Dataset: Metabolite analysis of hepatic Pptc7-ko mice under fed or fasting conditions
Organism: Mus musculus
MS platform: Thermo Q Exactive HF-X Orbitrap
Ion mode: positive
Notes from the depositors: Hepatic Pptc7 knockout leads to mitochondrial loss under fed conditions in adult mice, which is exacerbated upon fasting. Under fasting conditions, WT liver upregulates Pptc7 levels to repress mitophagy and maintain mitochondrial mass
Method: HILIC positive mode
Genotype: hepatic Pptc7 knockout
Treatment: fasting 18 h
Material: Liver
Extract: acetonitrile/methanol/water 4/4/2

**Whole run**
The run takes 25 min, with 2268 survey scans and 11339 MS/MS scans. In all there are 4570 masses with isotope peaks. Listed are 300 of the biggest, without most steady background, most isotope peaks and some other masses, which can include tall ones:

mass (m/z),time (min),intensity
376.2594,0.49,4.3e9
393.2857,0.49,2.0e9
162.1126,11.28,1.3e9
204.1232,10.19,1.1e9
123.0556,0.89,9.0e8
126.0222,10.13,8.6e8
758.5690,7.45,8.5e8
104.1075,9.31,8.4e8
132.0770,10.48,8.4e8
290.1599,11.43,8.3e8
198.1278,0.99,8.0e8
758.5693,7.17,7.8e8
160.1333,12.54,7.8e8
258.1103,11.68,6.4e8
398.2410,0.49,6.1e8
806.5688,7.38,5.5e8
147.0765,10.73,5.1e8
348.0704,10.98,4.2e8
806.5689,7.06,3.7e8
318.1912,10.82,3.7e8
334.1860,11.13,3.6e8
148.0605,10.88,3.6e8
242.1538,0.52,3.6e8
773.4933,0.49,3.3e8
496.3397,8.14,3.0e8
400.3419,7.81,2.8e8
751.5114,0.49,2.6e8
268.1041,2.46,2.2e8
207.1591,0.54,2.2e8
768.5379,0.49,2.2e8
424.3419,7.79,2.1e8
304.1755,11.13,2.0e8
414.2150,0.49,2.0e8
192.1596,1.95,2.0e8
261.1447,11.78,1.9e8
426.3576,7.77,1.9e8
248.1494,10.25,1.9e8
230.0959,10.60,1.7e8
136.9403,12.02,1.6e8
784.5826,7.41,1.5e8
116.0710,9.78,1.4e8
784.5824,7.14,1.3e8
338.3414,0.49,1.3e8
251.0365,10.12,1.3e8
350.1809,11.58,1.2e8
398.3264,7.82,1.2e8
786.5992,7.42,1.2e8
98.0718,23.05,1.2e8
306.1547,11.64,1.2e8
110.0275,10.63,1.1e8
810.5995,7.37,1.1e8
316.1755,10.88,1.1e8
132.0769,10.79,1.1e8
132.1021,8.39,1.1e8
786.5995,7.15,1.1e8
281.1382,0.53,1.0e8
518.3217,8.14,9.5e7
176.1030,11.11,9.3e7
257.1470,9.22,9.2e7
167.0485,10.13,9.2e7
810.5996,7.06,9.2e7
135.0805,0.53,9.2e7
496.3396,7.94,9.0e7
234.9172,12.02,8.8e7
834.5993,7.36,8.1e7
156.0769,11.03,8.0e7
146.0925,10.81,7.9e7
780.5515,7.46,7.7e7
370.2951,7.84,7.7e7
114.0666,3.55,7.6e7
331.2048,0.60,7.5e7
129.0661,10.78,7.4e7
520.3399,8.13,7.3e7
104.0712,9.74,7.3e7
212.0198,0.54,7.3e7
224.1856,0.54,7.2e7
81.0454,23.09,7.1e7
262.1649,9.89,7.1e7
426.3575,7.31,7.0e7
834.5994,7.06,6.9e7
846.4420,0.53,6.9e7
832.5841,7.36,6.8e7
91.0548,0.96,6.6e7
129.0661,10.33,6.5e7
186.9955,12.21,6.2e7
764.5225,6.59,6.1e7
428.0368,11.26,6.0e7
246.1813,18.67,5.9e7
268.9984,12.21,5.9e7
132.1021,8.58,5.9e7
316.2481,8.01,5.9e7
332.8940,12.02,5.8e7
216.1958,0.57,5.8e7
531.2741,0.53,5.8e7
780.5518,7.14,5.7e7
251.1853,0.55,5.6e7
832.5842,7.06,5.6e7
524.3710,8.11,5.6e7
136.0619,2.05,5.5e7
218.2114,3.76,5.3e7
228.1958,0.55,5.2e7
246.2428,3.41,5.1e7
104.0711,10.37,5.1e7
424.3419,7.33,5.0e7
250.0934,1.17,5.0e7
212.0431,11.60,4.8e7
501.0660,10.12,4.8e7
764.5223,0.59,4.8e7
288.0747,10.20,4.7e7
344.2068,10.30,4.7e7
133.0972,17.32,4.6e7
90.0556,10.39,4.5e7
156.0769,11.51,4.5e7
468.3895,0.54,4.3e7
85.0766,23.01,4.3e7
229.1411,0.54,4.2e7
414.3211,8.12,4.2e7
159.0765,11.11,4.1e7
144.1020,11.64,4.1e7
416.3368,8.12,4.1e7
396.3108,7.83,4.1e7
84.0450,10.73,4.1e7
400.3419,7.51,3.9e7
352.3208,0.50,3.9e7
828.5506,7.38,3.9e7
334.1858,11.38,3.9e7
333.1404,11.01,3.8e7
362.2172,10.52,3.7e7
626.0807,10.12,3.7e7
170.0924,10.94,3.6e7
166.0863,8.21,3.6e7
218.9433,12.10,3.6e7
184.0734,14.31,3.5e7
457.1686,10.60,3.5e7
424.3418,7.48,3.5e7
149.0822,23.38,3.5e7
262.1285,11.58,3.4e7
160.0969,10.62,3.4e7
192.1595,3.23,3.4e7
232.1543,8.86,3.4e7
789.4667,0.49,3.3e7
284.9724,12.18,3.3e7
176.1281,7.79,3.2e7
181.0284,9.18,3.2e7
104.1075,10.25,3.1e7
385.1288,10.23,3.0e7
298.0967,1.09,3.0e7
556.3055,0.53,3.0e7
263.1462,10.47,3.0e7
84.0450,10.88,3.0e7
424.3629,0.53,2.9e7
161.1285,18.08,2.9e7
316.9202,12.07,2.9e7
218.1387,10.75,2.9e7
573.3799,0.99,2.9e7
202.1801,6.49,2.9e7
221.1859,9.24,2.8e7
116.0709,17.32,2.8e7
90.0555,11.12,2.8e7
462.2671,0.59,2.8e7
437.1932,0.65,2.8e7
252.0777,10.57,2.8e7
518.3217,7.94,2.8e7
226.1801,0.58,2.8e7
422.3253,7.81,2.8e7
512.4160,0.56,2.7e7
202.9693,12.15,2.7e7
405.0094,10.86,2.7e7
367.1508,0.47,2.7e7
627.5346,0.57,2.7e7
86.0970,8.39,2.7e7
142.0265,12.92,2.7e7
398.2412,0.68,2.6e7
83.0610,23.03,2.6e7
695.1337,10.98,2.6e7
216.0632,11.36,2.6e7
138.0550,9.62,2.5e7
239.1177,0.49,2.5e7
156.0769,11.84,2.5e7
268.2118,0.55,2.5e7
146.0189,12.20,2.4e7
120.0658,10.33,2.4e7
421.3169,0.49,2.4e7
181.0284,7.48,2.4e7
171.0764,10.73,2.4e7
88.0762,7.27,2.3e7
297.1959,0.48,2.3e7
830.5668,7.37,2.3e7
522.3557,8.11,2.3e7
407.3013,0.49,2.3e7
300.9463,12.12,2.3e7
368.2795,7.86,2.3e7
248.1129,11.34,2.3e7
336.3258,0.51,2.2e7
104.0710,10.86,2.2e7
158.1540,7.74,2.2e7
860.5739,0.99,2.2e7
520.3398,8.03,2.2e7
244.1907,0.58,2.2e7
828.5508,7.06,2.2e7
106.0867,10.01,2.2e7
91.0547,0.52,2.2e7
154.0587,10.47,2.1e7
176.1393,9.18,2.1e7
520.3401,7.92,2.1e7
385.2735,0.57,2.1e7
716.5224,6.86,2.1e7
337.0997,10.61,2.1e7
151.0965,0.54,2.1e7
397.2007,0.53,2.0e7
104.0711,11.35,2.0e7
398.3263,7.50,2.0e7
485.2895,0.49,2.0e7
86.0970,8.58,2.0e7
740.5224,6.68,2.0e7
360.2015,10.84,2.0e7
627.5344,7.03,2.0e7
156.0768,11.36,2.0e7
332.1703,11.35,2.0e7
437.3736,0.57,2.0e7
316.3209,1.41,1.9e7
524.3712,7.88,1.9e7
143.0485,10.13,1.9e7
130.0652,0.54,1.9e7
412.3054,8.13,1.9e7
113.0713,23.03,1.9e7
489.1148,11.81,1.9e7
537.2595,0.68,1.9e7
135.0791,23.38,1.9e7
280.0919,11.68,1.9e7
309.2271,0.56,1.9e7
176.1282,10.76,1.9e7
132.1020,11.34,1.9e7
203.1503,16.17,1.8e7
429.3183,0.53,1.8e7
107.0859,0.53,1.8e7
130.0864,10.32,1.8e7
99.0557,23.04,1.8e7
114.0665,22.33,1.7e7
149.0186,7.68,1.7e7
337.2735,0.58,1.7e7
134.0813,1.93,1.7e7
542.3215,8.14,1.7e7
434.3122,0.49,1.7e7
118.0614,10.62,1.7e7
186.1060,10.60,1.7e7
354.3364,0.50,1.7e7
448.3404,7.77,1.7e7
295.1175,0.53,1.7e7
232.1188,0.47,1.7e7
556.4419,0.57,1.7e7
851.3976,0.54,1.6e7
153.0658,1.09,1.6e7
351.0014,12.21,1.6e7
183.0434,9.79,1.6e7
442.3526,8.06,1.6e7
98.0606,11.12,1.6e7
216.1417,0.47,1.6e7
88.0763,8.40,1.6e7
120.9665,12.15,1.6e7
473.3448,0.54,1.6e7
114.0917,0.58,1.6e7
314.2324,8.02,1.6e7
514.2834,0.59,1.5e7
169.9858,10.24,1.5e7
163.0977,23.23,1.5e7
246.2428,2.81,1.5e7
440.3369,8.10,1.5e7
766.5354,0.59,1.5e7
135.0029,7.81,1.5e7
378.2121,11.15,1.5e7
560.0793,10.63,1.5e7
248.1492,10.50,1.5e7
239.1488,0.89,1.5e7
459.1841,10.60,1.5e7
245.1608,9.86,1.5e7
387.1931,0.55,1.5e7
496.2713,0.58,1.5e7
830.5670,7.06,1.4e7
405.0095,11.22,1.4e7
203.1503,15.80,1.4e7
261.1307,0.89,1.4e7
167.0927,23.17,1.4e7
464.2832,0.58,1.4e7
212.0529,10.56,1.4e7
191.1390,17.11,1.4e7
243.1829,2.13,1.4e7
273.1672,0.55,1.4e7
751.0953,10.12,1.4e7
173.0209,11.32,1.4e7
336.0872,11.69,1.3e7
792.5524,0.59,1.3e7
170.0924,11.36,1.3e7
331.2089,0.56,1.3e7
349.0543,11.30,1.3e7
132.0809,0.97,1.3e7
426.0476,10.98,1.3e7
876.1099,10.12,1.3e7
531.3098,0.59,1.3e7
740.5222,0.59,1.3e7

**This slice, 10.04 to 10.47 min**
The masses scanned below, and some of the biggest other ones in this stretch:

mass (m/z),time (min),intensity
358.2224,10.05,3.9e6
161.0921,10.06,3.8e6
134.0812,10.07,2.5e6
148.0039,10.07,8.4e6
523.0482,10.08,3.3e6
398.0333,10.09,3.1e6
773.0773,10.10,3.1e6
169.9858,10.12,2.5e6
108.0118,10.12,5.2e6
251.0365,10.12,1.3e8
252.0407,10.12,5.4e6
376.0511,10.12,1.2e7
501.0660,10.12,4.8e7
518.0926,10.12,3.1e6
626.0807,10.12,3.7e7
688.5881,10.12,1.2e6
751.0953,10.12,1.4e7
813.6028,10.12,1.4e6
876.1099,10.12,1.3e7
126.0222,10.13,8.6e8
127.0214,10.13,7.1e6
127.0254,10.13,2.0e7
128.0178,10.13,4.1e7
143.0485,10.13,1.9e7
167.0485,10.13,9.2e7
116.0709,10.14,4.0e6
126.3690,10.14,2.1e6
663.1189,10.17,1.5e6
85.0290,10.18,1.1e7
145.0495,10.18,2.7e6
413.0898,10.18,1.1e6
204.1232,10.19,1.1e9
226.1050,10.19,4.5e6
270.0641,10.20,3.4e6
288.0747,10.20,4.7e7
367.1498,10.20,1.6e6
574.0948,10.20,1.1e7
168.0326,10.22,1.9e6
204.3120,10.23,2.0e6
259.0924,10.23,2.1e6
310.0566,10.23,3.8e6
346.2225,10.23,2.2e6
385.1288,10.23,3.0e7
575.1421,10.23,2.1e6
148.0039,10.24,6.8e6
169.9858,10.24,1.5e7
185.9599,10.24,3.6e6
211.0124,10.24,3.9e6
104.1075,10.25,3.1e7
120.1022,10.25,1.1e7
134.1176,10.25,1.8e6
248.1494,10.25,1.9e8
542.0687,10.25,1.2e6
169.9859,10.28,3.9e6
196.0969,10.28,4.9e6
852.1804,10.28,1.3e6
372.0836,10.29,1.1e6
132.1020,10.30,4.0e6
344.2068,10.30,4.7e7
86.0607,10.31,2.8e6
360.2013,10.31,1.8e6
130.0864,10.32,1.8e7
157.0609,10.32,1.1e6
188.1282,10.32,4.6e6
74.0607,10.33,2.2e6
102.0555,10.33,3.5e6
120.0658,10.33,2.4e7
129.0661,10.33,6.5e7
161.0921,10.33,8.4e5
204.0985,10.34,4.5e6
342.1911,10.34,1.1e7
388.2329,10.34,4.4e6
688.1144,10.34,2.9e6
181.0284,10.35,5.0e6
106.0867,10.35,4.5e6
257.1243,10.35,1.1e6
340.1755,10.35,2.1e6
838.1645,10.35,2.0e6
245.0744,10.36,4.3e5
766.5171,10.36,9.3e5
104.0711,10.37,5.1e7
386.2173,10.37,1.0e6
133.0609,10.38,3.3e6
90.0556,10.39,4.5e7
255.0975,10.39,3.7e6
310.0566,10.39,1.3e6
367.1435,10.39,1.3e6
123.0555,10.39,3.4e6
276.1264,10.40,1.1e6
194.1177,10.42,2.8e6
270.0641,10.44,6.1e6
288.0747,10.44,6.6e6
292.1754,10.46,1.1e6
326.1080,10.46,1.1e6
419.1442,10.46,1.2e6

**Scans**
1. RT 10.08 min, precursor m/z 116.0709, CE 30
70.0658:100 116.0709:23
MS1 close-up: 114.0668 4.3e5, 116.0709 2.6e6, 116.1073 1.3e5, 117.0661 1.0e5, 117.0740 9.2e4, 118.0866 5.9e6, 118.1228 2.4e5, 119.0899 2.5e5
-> Best structure, with high confidence: Proline, O=C(O)C1CCCN1 (C5H9NO2, [M+H]+). Confidence 0.90. Class: Carboxylic acids and derivatives. A better scan would help confirm this.
Assigned peaks: 116.0709: C5H10NO2+ (precursor); 70.0658: C4H8N+ pyrrolinium (proline/pyrrolidine immonium)
Chance of each structure for C5H9NO2 [M+H]+: Proline, O=C(O)C1CCCN1 (0.90); other (0.10)

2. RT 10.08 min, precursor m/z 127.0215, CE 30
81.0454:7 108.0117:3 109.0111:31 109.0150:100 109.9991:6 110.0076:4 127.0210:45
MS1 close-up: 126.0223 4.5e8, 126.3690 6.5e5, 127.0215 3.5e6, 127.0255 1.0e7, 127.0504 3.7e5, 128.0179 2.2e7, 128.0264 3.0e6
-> Neutral losses: H2O to 109.0111. Low-mass fragments fit 81.0454 C4H5N2+. The spectrum may be mixed.

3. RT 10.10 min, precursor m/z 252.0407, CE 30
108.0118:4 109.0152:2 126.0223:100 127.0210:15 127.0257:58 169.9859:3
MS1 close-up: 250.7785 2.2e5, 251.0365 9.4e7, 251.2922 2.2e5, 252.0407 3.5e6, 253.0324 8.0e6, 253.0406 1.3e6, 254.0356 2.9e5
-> Tentative composition C4H15N2O6S2+. The selected precursor is its M+1 isotope peak. Confidence 0.54.

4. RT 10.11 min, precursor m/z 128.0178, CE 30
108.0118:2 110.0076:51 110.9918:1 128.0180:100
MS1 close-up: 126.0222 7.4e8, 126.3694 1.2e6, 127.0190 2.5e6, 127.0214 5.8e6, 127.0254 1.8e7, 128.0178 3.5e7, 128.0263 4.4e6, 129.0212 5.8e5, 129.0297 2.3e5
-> Tentative composition C2H7FNO2S+. Confidence 0.58.
Assigned peaks: 128.0180: C2H7FNO2S+ (precursor); 110.0076: C2H5FNOS+
Chance of each structure for C2H6FNO2S [M+H]+: 2-aminoethanesulfonyl fluoride, NCCS(=O)(=O)F (0.33); other (0.67)

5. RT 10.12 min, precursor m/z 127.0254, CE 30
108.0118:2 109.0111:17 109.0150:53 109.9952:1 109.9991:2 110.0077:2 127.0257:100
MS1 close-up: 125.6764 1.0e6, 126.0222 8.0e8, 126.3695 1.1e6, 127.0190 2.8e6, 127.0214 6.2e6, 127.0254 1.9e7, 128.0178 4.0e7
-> Ion formula C2H8NO3S+; adduct and structure open. The selected precursor is its M+1 isotope peak.

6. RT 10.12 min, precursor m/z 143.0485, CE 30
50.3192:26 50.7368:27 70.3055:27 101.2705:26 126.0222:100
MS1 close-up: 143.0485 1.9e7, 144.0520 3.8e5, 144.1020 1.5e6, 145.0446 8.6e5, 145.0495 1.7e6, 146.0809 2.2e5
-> Ion formula C2H11N2O3S+; adduct and structure open. A better scan would help confirm this. Some main peaks are unassigned, so the spectrum may be mixed.

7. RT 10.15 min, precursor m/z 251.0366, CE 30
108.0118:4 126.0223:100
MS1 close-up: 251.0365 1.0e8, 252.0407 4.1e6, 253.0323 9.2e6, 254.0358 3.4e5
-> Ion formula C4H15N2O6S2+; adduct and structure open. Confidence 0.94.
Assigned peaks: 126.0223: C2H8NO3S+

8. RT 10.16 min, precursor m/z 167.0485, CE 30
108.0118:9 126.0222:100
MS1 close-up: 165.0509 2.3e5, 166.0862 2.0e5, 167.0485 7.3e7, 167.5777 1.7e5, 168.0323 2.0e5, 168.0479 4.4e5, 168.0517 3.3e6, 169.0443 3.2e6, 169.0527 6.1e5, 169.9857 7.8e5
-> Ion formula C4H11N2O3S+; adduct and structure open. Confidence 0.99. Class: Organic sulfonic acids and derivatives.
Assigned peaks: 126.0222: C2H8NO3S+; 108.0118: C2H6NO2S+

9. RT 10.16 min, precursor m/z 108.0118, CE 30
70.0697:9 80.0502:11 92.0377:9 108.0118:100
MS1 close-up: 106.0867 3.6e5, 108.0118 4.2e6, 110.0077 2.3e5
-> Tentative composition C2H6NO2S+. Another ion of the same compound would help confirm this.

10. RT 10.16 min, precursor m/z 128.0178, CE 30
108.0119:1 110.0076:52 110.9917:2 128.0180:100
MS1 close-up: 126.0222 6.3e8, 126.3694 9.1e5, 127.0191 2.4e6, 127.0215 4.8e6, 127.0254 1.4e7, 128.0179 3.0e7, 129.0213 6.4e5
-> Tentative composition C2H7FNO2S+. Confidence 0.58.
Assigned peaks: 128.0180: C2H7FNO2S+ (precursor); 110.0076: C2H5FNOS+
Chance of each structure for C2H6FNO2S [M+H]+: 2-aminoethanesulfonyl fluoride, NCCS(=O)(=O)F (0.33); other (0.67)

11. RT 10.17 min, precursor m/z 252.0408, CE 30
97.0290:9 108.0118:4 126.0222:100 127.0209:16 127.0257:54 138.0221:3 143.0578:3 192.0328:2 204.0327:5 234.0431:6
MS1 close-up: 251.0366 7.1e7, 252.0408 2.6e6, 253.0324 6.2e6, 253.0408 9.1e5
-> Tentative composition C4H15N2O6S2+. The selected precursor is its M+1 isotope peak. Confidence 0.66.

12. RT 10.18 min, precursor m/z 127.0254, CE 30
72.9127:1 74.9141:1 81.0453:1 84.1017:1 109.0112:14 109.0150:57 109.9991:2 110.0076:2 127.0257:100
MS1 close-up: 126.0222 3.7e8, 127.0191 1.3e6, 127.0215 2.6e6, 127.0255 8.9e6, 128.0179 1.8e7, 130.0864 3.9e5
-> Ion formula C2H8NO3S+; adduct and structure open. The selected precursor is its M+1 isotope peak.

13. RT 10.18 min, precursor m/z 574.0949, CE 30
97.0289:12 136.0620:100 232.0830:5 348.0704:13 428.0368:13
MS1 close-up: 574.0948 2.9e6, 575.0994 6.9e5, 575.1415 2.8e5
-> Ion C16H26N5O14P2+, likely [M+H]+ of C16H25N5O14P2; structure open. Confidence 1.00. Class: Purine nucleotides.
Assigned peaks: 136.0620: C5H6N5+; 97.0289: C5H5O2+
Chance of each structure for C16H25N5O14P2 [M+H]+: CC1OC(OP(=O)(O)OP(=O)(O)OCC2OC(n3cnc4c(N)ncnc43)C(O)C2O)C(O)C(O)C1O (0.17); CC(OP(=O)(OCC1OC(n2cnc3c(N)ncnc32)C(O)C1O)OP(=O)(O)O)C(O)C(O)C(O)C=O (0.04); other (0.79)

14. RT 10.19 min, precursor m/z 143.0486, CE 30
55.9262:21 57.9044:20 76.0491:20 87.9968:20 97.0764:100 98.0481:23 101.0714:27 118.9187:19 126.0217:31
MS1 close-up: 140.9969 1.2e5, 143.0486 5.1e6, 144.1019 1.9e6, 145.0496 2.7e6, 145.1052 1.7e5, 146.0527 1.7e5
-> Ion formula C2H11N2O3S+; adduct and structure open. A better scan would help confirm this. Some main peaks are unassigned, so the spectrum may be mixed.

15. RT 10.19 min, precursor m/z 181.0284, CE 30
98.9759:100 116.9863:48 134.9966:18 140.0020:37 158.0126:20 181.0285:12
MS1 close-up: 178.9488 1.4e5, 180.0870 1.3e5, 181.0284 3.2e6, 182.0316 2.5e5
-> Probably not a sample metabolite as such: calcium adduct ion, CaC6H9N2O2+. Confidence 0.89.

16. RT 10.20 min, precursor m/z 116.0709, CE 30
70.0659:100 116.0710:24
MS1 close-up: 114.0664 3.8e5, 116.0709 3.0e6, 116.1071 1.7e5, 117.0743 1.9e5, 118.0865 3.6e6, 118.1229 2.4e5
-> Best structure, with high confidence: Proline, O=C(O)C1CCCN1 (C5H9NO2, [M+H]+). Confidence 0.90. Class: Carboxylic acids and derivatives. A better scan would help confirm this.
Assigned peaks: 116.0710: C5H10NO2+ (precursor); 70.0659: C4H8N+ pyrrolinium (proline/pyrrolidine immonium)
Chance of each structure for C5H9NO2 [M+H]+: Proline, O=C(O)C1CCCN1 (0.90); other (0.10)

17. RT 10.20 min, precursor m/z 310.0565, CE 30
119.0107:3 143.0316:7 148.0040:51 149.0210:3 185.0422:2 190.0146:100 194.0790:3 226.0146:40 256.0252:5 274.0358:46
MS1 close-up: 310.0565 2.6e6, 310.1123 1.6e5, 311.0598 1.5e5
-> Ion C8H17NNaO8S+, likely [M+Na]+ of C8H17NO8S; structure open. Confidence 0.86.
Assigned peaks: 190.0146: C4H9NNaO4S+; 148.0040: C2H7NNaO3S+; 143.0316: C4H8NaO4+
Chance of each structure for C8H17NO8S [M+Na]+: O=CC(NCCS(=O)(=O)O)C(O)C(O)C(O)CO (in silico) (0.18); other (0.82)

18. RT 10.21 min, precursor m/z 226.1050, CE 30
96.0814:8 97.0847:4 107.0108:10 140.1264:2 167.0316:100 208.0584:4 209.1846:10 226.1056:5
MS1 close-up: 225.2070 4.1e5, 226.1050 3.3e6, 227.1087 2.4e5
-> Tentatively Acetylcarnitine, CC(=O)OC(CC(=O)O)C[N+](C)(C)C (C9H17NO4, [M+Na]+). Confidence 0.67.
Assigned peaks: 226.1056: C9H17NNaO4+ (precursor); 167.0316: C6H8NaO4+; 107.0108: C4H4NaO2+; 96.0814: C6H10N+
Chance of each structure: Acetylcarnitine, CC(=O)OC(CC(=O)O)C[N+](C)(C)C as [M+Na]+ (0.67); (2-acetyloxy-1-carboxypropyl)-trimethylazanium, CC(=O)OC(C)C(C(=O)[O-])[N+](C)(C)C as [M+Na]+ (0.04); other (0.29)

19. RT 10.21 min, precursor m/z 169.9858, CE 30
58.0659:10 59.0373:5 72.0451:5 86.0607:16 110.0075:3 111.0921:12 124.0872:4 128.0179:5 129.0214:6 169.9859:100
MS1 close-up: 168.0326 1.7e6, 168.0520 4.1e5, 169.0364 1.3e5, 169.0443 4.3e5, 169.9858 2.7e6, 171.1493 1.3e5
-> Unassigned.

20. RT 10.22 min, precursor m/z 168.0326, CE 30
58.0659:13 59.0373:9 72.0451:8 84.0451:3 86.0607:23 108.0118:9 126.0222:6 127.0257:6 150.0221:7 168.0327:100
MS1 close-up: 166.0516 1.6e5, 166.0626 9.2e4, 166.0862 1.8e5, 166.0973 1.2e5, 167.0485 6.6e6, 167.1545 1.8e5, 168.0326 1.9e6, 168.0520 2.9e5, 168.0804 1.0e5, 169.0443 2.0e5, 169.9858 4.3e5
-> Tentatively 2-(2-oxoethylamino)ethanesulfonic acid, O=CCNCCS(=O)(=O)O (C4H9NO4S, [M+H]+). Confidence 0.54.
Assigned peaks: 168.0327: C4H10NO4S+ (precursor); 150.0221: C4H8NO3S+; 126.0222: C2H8NO3S+; 108.0118: C2H6NO2S+; 86.0607: C4H8NO+; 84.0451: C4H6NO+; 72.0451: C3H6NO+; 58.0659: C3H8N+
Chance of each structure: 2-(2-oxoethylamino)ethanesulfonic acid, O=CCNCCS(=O)(=O)O as [M+H]+ (0.54); 2-(2,2-dihydroxyethylamino)ethanesulfonic acid, O=S(=O)(O)CCNCC(O)O as [M+H-H2O]+ (0.10); N-Acetyltaurine, CC(=O)NCCS(=O)(=O)O as [M+H]+ (0.06); other (0.30)

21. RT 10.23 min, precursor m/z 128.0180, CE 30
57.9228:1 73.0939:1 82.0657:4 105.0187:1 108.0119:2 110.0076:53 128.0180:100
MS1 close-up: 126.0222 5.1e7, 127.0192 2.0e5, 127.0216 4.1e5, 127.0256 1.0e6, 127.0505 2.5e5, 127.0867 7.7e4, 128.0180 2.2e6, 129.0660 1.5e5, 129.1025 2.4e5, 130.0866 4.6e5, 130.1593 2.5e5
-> Tentative composition C2H7FNO2S+. Confidence 0.58.
Assigned peaks: 128.0180: C2H7FNO2S+ (precursor); 110.0076: C2H5FNOS+
Chance of each structure for C2H6FNO2S [M+H]+: 2-aminoethanesulfonyl fluoride, NCCS(=O)(=O)F (0.33); other (0.67)

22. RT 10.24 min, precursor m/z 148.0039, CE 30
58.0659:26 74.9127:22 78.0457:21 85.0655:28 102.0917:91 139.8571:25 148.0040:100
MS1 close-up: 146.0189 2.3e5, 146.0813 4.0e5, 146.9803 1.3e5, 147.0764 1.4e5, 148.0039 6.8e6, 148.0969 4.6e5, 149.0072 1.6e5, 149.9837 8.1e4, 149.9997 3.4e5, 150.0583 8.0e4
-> Elutes with scan 17, which has this ion among its fragments, so it may be a piece formed before the scan. From this scan alone: Tentative composition C2H7NNaO3S+. A better scan would help confirm this.

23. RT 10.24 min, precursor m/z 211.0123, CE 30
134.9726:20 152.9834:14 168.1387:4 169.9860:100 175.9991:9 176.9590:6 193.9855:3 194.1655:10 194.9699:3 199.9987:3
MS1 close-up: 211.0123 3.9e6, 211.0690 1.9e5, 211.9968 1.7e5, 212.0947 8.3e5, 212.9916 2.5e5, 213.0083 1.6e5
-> Reads as inorganic or metal-containing ion. Confidence 0.80.

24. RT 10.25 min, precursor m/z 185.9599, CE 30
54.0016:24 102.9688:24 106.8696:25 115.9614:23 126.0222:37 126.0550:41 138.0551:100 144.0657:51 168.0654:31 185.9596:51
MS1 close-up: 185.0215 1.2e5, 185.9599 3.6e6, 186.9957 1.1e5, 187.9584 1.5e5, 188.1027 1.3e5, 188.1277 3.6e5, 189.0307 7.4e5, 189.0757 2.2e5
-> Tentative composition C2H6KNNaO3S+. Another ion of the same compound would help confirm this. Some main peaks are unassigned, so the spectrum may be mixed.

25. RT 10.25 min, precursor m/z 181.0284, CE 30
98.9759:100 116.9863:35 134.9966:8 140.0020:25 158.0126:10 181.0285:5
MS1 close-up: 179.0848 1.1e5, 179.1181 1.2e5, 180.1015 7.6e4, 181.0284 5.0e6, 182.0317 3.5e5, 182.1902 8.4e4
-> Probably not a sample metabolite as such: calcium adduct ion, CaC6H9N2O2+. Confidence 0.89.

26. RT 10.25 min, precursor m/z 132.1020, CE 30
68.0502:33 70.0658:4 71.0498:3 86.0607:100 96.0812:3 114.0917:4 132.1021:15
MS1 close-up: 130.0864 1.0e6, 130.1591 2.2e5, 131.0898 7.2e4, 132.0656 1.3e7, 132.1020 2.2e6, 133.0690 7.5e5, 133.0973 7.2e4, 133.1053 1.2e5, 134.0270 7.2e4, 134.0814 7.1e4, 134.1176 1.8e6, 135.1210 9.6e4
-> Tentatively Leucine, CC(C)CC(N)C(=O)O or a related isomer (C6H13NO2, [M+H]+). Confidence 0.54. Class: Carboxylic acids and derivatives. The spectrum may be mixed.
Assigned peaks: 132.1021: C6H14NO2+ (precursor); 86.0607: C4H8NO+; 70.0658: C4H8N+; 68.0502: C4H6N+

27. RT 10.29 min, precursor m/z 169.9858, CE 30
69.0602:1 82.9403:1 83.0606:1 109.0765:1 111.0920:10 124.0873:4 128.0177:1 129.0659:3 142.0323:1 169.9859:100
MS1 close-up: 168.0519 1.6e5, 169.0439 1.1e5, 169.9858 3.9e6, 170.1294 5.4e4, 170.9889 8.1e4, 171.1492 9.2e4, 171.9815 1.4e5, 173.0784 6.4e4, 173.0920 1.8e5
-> No annotation.

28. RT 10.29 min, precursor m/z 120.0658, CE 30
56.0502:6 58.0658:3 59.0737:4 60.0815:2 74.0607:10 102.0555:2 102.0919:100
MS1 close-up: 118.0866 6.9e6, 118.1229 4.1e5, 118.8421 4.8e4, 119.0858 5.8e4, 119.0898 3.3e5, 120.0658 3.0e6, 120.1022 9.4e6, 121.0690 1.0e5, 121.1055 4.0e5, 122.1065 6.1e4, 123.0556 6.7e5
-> [M+H]+ of C4H9NO3, probably threonine, CC(O)C(N)C(=O)O. Some main peaks are unassigned, so the spectrum may be mixed. The spectrum may be mixed.

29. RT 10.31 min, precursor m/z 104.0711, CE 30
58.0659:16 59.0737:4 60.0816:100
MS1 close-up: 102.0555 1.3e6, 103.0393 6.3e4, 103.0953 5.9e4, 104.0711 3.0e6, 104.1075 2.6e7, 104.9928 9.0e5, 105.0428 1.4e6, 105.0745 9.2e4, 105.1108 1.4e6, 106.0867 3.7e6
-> Ion C4H10NO2+, likely [M+H]+ of C4H9NO2; structure open. Confidence 0.74. The spectrum may be mixed.
Assigned peaks: 60.0816: C3H10N+; 58.0659: C3H8N+

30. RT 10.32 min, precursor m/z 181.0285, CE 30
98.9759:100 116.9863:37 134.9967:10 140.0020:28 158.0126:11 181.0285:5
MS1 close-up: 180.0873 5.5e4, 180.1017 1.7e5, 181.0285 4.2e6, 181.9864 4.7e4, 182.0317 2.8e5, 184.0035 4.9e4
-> Probably not a sample metabolite as such: calcium adduct ion, CaC6H9N2O2+. Confidence 0.89.

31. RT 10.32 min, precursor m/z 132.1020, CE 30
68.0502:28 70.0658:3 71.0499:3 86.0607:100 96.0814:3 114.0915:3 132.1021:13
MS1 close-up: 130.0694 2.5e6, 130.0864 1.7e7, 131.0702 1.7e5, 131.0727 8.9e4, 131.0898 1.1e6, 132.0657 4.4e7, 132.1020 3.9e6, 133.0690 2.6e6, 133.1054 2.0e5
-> Ion C6H14NO2+, likely [M+H]+ of C6H13NO2; structure open. Confidence 0.78. The spectrum may be mixed.
Assigned peaks: 132.1021: C6H14NO2+ (precursor); 86.0607: C4H8NO+; 68.0502: C4H6N+

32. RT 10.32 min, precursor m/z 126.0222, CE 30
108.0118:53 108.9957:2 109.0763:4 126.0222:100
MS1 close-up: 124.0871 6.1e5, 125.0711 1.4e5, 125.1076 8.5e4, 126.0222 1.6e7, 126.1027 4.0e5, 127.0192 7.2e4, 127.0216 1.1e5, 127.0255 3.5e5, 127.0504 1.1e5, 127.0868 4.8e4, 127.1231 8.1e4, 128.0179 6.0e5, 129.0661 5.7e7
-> [M+H]+ of C2H7NO3S; probably Taurine, NCCS(=O)(=O)O or a near isomer. Confidence 0.84. Class: Organic sulfonic acids and derivatives.
Assigned peaks: 126.0222: C2H8NO3S+ (precursor); 108.9957: C2H5O3S+; 108.0118: C2H6NO2S+
Chance of each structure for C2H7NO3S [M+H]+: Taurine, NCCS(=O)(=O)O (0.47); other (0.53)

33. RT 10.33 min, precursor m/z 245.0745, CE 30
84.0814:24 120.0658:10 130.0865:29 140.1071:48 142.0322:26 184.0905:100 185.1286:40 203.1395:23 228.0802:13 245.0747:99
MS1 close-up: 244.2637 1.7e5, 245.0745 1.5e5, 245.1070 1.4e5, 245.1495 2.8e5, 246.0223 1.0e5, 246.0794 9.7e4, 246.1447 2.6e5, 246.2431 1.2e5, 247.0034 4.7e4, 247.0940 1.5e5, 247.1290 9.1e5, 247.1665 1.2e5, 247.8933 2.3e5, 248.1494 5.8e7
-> Low-mass fragments fit 120.0658 C4H10NO3+. The spectrum may be mixed.

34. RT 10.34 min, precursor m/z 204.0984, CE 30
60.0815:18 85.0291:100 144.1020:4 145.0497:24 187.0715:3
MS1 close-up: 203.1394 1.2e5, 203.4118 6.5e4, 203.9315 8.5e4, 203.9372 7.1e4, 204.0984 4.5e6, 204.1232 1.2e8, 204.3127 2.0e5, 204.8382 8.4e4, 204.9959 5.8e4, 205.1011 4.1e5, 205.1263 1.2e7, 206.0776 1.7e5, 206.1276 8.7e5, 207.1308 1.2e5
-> Low-mass fragments fit 145.0497 C6H9O4+, 85.0291 C4H5O2+. Often a marker: 85.0291 (the acylcarnitine marker); isomers are possible. The spectrum may be mixed.

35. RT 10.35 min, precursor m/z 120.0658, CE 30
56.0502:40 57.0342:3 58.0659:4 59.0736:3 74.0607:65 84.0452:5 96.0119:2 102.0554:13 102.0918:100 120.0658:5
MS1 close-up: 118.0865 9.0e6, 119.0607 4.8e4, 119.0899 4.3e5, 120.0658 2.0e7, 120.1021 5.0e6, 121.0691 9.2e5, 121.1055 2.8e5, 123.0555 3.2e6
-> Ion C4H10NO3+, likely [M+H]+ of C4H9NO3; structure open. Confidence 0.92. Class: Carboxylic acids and derivatives.
Assigned peaks: 120.0658: C4H10NO3+ (precursor); 102.0554: C4H8NO2+; 84.0452: C4H6NO+; 74.0607: C3H8NO+; 56.0502: C3H6N+
Chance of each structure for C4H9NO3 [M+H]+: threonine, CC(O)C(N)C(=O)O (0.15); other (0.85)

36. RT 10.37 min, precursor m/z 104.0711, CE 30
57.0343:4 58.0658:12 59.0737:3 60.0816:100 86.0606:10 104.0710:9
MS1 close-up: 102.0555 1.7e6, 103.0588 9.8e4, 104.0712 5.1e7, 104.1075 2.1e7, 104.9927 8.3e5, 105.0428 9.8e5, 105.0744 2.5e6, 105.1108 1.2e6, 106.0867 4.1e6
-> Ion C4H10NO2+, likely [M+H]+ of C4H9NO2; structure open. Confidence 0.74.
Assigned peaks: 104.0710: C4H10NO2+ (precursor); 86.0606: C4H8NO+; 60.0816: C3H10N+; 58.0658: C3H8N+; 57.0343: C3H5O+

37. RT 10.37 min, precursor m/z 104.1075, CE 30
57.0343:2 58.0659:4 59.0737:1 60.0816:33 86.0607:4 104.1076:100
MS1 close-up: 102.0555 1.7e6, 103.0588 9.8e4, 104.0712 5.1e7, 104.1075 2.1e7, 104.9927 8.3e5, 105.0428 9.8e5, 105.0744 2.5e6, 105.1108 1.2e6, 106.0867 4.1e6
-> [M]+ of C5H14NO, probably Choline, C[N+](C)(C)CCO. Confidence 0.89. Class: Organonitrogen compounds. The spectrum may be mixed.
Assigned peaks: 104.1076: C5H14NO+ (precursor); 60.0816: C3H10N+ protonated trimethylamine; 58.0659: C3H8N+ dimethyliminium; 57.0343: C3H5O+
Chance of each structure for C5H14NO [M]+: Choline, C[N+](C)(C)CCO (0.89); other (0.11)

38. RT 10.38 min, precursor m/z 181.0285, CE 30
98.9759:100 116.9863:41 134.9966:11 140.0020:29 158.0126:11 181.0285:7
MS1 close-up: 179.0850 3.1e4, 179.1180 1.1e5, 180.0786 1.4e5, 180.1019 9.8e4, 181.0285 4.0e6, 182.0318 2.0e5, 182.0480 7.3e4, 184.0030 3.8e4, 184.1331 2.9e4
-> Probably not a sample metabolite as such: calcium adduct ion, CaC6H9N2O2+. Confidence 0.89.

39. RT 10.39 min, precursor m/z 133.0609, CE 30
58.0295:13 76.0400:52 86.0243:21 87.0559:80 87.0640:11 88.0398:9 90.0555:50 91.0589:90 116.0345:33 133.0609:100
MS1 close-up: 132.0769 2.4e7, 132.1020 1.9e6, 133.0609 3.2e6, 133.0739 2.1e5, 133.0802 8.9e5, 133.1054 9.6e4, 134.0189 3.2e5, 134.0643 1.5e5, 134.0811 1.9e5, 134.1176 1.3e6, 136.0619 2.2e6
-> Ion C4H9N2O3+, likely [M+H]+ of C4H8N2O3; structure open. Confidence 0.99. Class: Carboxylic acids and derivatives.
Assigned peaks: 133.0609: C4H9N2O3+ (precursor); 116.0345: C4H6NO3+; 90.0555: C3H8NO2+; 88.0398: C3H6NO2+; 87.0559: C3H7N2O+; 86.0243: C3H4NO2+; 76.0400: C2H6NO2+; 58.0295: C2H4NO+

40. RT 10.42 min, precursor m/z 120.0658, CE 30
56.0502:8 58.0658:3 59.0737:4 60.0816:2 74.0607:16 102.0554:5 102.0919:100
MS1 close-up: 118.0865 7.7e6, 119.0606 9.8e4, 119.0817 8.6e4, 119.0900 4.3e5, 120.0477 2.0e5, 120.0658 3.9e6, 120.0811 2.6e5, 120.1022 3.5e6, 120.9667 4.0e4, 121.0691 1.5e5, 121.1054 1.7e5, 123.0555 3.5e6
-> [M+H]+ of C4H9NO3, probably threonine, CC(O)C(N)C(=O)O. The spectrum may be mixed.

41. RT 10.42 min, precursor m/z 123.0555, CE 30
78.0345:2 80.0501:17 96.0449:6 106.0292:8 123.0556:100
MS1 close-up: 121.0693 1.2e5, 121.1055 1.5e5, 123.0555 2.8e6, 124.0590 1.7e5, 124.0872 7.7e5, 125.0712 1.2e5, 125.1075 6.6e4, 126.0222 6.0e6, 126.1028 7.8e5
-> [M+H]+ of C6H6N2O; probably Nicotinamide, NC(=O)c1cccnc1 or a near isomer. Confidence 0.75. Class: Pyridines and derivatives.
Assigned peaks: 123.0556: C6H7N2O+ (precursor); 106.0292: C6H4NO+; 96.0449: C5H6NO+; 80.0501: C5H6N+; 78.0345: C5H4N+
Chance of each structure for C6H6N2O [M+H]+: Nicotinamide, NC(=O)c1cccnc1 (0.45); other (0.55)

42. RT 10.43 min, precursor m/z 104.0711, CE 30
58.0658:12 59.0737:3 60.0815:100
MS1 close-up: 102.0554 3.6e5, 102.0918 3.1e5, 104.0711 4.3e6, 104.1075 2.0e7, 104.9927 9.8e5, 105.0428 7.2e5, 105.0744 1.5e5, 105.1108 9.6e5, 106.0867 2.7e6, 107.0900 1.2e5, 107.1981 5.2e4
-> Ion C4H10NO2+, likely [M+H]+ of C4H9NO2; structure open. Confidence 0.74. The spectrum may be mixed.
Assigned peaks: 60.0815: C3H10N+; 58.0658: C3H8N+

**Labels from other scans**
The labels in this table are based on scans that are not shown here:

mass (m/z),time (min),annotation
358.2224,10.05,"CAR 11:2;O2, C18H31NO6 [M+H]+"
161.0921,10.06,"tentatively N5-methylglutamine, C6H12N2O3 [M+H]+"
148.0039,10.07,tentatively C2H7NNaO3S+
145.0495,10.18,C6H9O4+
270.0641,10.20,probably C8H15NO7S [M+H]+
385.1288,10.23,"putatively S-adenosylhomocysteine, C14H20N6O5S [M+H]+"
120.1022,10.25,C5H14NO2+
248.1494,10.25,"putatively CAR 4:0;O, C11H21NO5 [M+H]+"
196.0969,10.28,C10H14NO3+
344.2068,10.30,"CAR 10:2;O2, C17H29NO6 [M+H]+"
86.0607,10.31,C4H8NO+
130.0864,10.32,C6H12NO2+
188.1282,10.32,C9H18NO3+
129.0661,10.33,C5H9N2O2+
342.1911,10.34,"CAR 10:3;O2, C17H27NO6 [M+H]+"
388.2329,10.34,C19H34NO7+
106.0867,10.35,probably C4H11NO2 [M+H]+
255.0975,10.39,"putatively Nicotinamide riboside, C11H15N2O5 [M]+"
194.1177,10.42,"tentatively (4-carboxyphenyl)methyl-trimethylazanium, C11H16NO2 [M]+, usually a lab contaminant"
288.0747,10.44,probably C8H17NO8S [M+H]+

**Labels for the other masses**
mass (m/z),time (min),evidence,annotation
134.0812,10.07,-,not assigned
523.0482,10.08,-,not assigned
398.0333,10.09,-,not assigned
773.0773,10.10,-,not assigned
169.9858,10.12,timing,probably [M+2Na-H]+ of the molecule that gives 126.0222 (likely Taurine or an isomer)
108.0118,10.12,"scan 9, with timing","C2H6NO2S+, probably an in-source fragment of the molecule that gives 126.0222 (likely Taurine or an isomer)"
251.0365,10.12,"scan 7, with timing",probably [2M+H]+ of the molecule that gives 126.0222 (likely Taurine or an isomer)
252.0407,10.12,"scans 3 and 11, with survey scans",probably an isotope peak of 251.0365
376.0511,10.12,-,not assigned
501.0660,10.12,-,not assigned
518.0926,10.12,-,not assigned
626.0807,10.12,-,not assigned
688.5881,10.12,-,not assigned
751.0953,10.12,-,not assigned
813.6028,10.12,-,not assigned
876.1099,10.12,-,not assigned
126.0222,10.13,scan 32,"likely Taurine or an isomer, C2H7NO3S [M+H]+"
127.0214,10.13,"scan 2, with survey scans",probably an isotope peak of 126.0222
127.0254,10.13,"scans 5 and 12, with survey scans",probably an isotope peak of 126.0222
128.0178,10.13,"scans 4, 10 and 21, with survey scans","probably an isotope peak of 126.0222, and not the ion that its scan alone suggests"
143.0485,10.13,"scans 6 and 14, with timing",probably [M+NH4]+ of the molecule that gives 126.0222 (likely Taurine or an isomer)
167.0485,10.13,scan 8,C4H11N2O3S+
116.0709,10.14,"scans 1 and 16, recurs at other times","likely Proline, C5H9NO2 [M+H]+ (perhaps background, or a peak's tail)"
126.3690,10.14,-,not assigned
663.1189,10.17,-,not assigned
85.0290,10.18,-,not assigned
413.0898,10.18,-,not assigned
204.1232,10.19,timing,probably [M+H]+ of the molecule that gives 226.1050 (tentatively Acetylcarnitine)
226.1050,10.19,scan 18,"tentatively Acetylcarnitine, C9H17NO4 [M+Na]+"
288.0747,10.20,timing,probably [M+H]+ of the molecule that gives 310.0566 (C8H17NO8S)
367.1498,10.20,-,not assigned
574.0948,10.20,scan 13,probably C16H25N5O14P2 [M+H]+
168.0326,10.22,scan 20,"tentatively 2-(2-oxoethylamino)ethanesulfonic acid, C4H9NO4S [M+H]+"
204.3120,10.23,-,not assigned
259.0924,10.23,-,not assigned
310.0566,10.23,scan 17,probably C8H17NO8S [M+Na]+
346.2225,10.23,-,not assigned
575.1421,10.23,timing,probably [2M+H]+ of the molecule that gives 310.0566 (C8H17NO8S)
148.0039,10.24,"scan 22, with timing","C2H7NNaO3S+, probably an in-source fragment of the molecule that gives 310.0566 (C8H17NO8S)"
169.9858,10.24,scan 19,not assigned
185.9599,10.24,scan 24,tentatively C2H6KNNaO3S+ (the spectrum may be mixed)
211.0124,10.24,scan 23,probably an inorganic or metal-containing ion
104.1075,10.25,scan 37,"likely Choline, C5H14NO [M]+ (the spectrum may be mixed)"
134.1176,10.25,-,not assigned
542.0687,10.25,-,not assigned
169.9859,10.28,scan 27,not assigned
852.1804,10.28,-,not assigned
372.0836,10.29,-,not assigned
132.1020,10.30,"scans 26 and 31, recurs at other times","tentatively Leucine or an isomer, C6H13NO2 [M+H]+ (the spectrum may be mixed) (perhaps background, or a peak's tail)"
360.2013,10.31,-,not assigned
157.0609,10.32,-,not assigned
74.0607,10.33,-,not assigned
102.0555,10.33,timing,probably [M+H-H2O]+ of the molecule that gives 120.0658 (likely threonine)
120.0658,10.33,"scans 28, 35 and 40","likely threonine, C4H9NO3 [M+H]+ (the spectrum may be mixed)"
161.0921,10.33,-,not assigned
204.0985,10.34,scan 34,not assigned
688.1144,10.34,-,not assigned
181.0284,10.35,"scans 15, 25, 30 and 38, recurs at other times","probably a calcium adduct ion (perhaps background, or a peak's tail)"
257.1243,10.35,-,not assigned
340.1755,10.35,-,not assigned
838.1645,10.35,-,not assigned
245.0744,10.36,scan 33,not assigned
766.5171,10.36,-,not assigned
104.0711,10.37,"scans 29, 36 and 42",probably C4H9NO2 [M+H]+ (the spectrum may be mixed)
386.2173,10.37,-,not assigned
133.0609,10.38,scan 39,probably C4H8N2O3 [M+H]+
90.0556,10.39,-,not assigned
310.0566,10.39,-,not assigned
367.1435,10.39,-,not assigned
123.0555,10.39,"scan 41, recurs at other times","likely Nicotinamide or an isomer, C6H6N2O [M+H]+ (perhaps background, or a peak's tail)"
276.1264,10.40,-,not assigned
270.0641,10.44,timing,probably [M+H-H2O]+ of the molecule that gives 288.0747 (C8H17NO8S)
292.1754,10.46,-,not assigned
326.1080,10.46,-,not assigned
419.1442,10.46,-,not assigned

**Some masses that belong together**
- At 10.13 min, 5 masses probably come from one molecule, likely Taurine or an isomer (C2H7NO3S): 126.0222 [M+H]+, 143.0485 [M+NH4]+, 169.9858 [M+2Na-H]+, 251.0365 [2M+H]+ and 108.0118 fragment.
- At 10.19 min, 2 masses probably come from one molecule, tentatively Acetylcarnitine (C9H17NO4): 226.1050 [M+Na]+ and 204.1232 [M+H]+.
- At 10.23 min, 4 masses probably come from one molecule, C8H17NO8S: 310.0566 [M+Na]+, 288.0747 [M+H]+, 575.1421 [2M+H]+ and 148.0039 fragment.
- At 10.33 min, 2 masses probably come from one molecule, likely threonine (C4H9NO3): 120.0658 [M+H]+ and 102.0555 [M+H-H2O]+.
- At 10.44 min, 2 masses probably come from one molecule, C8H17NO8S: 288.0747 [M+H]+ and 270.0641 [M+H-H2O]+.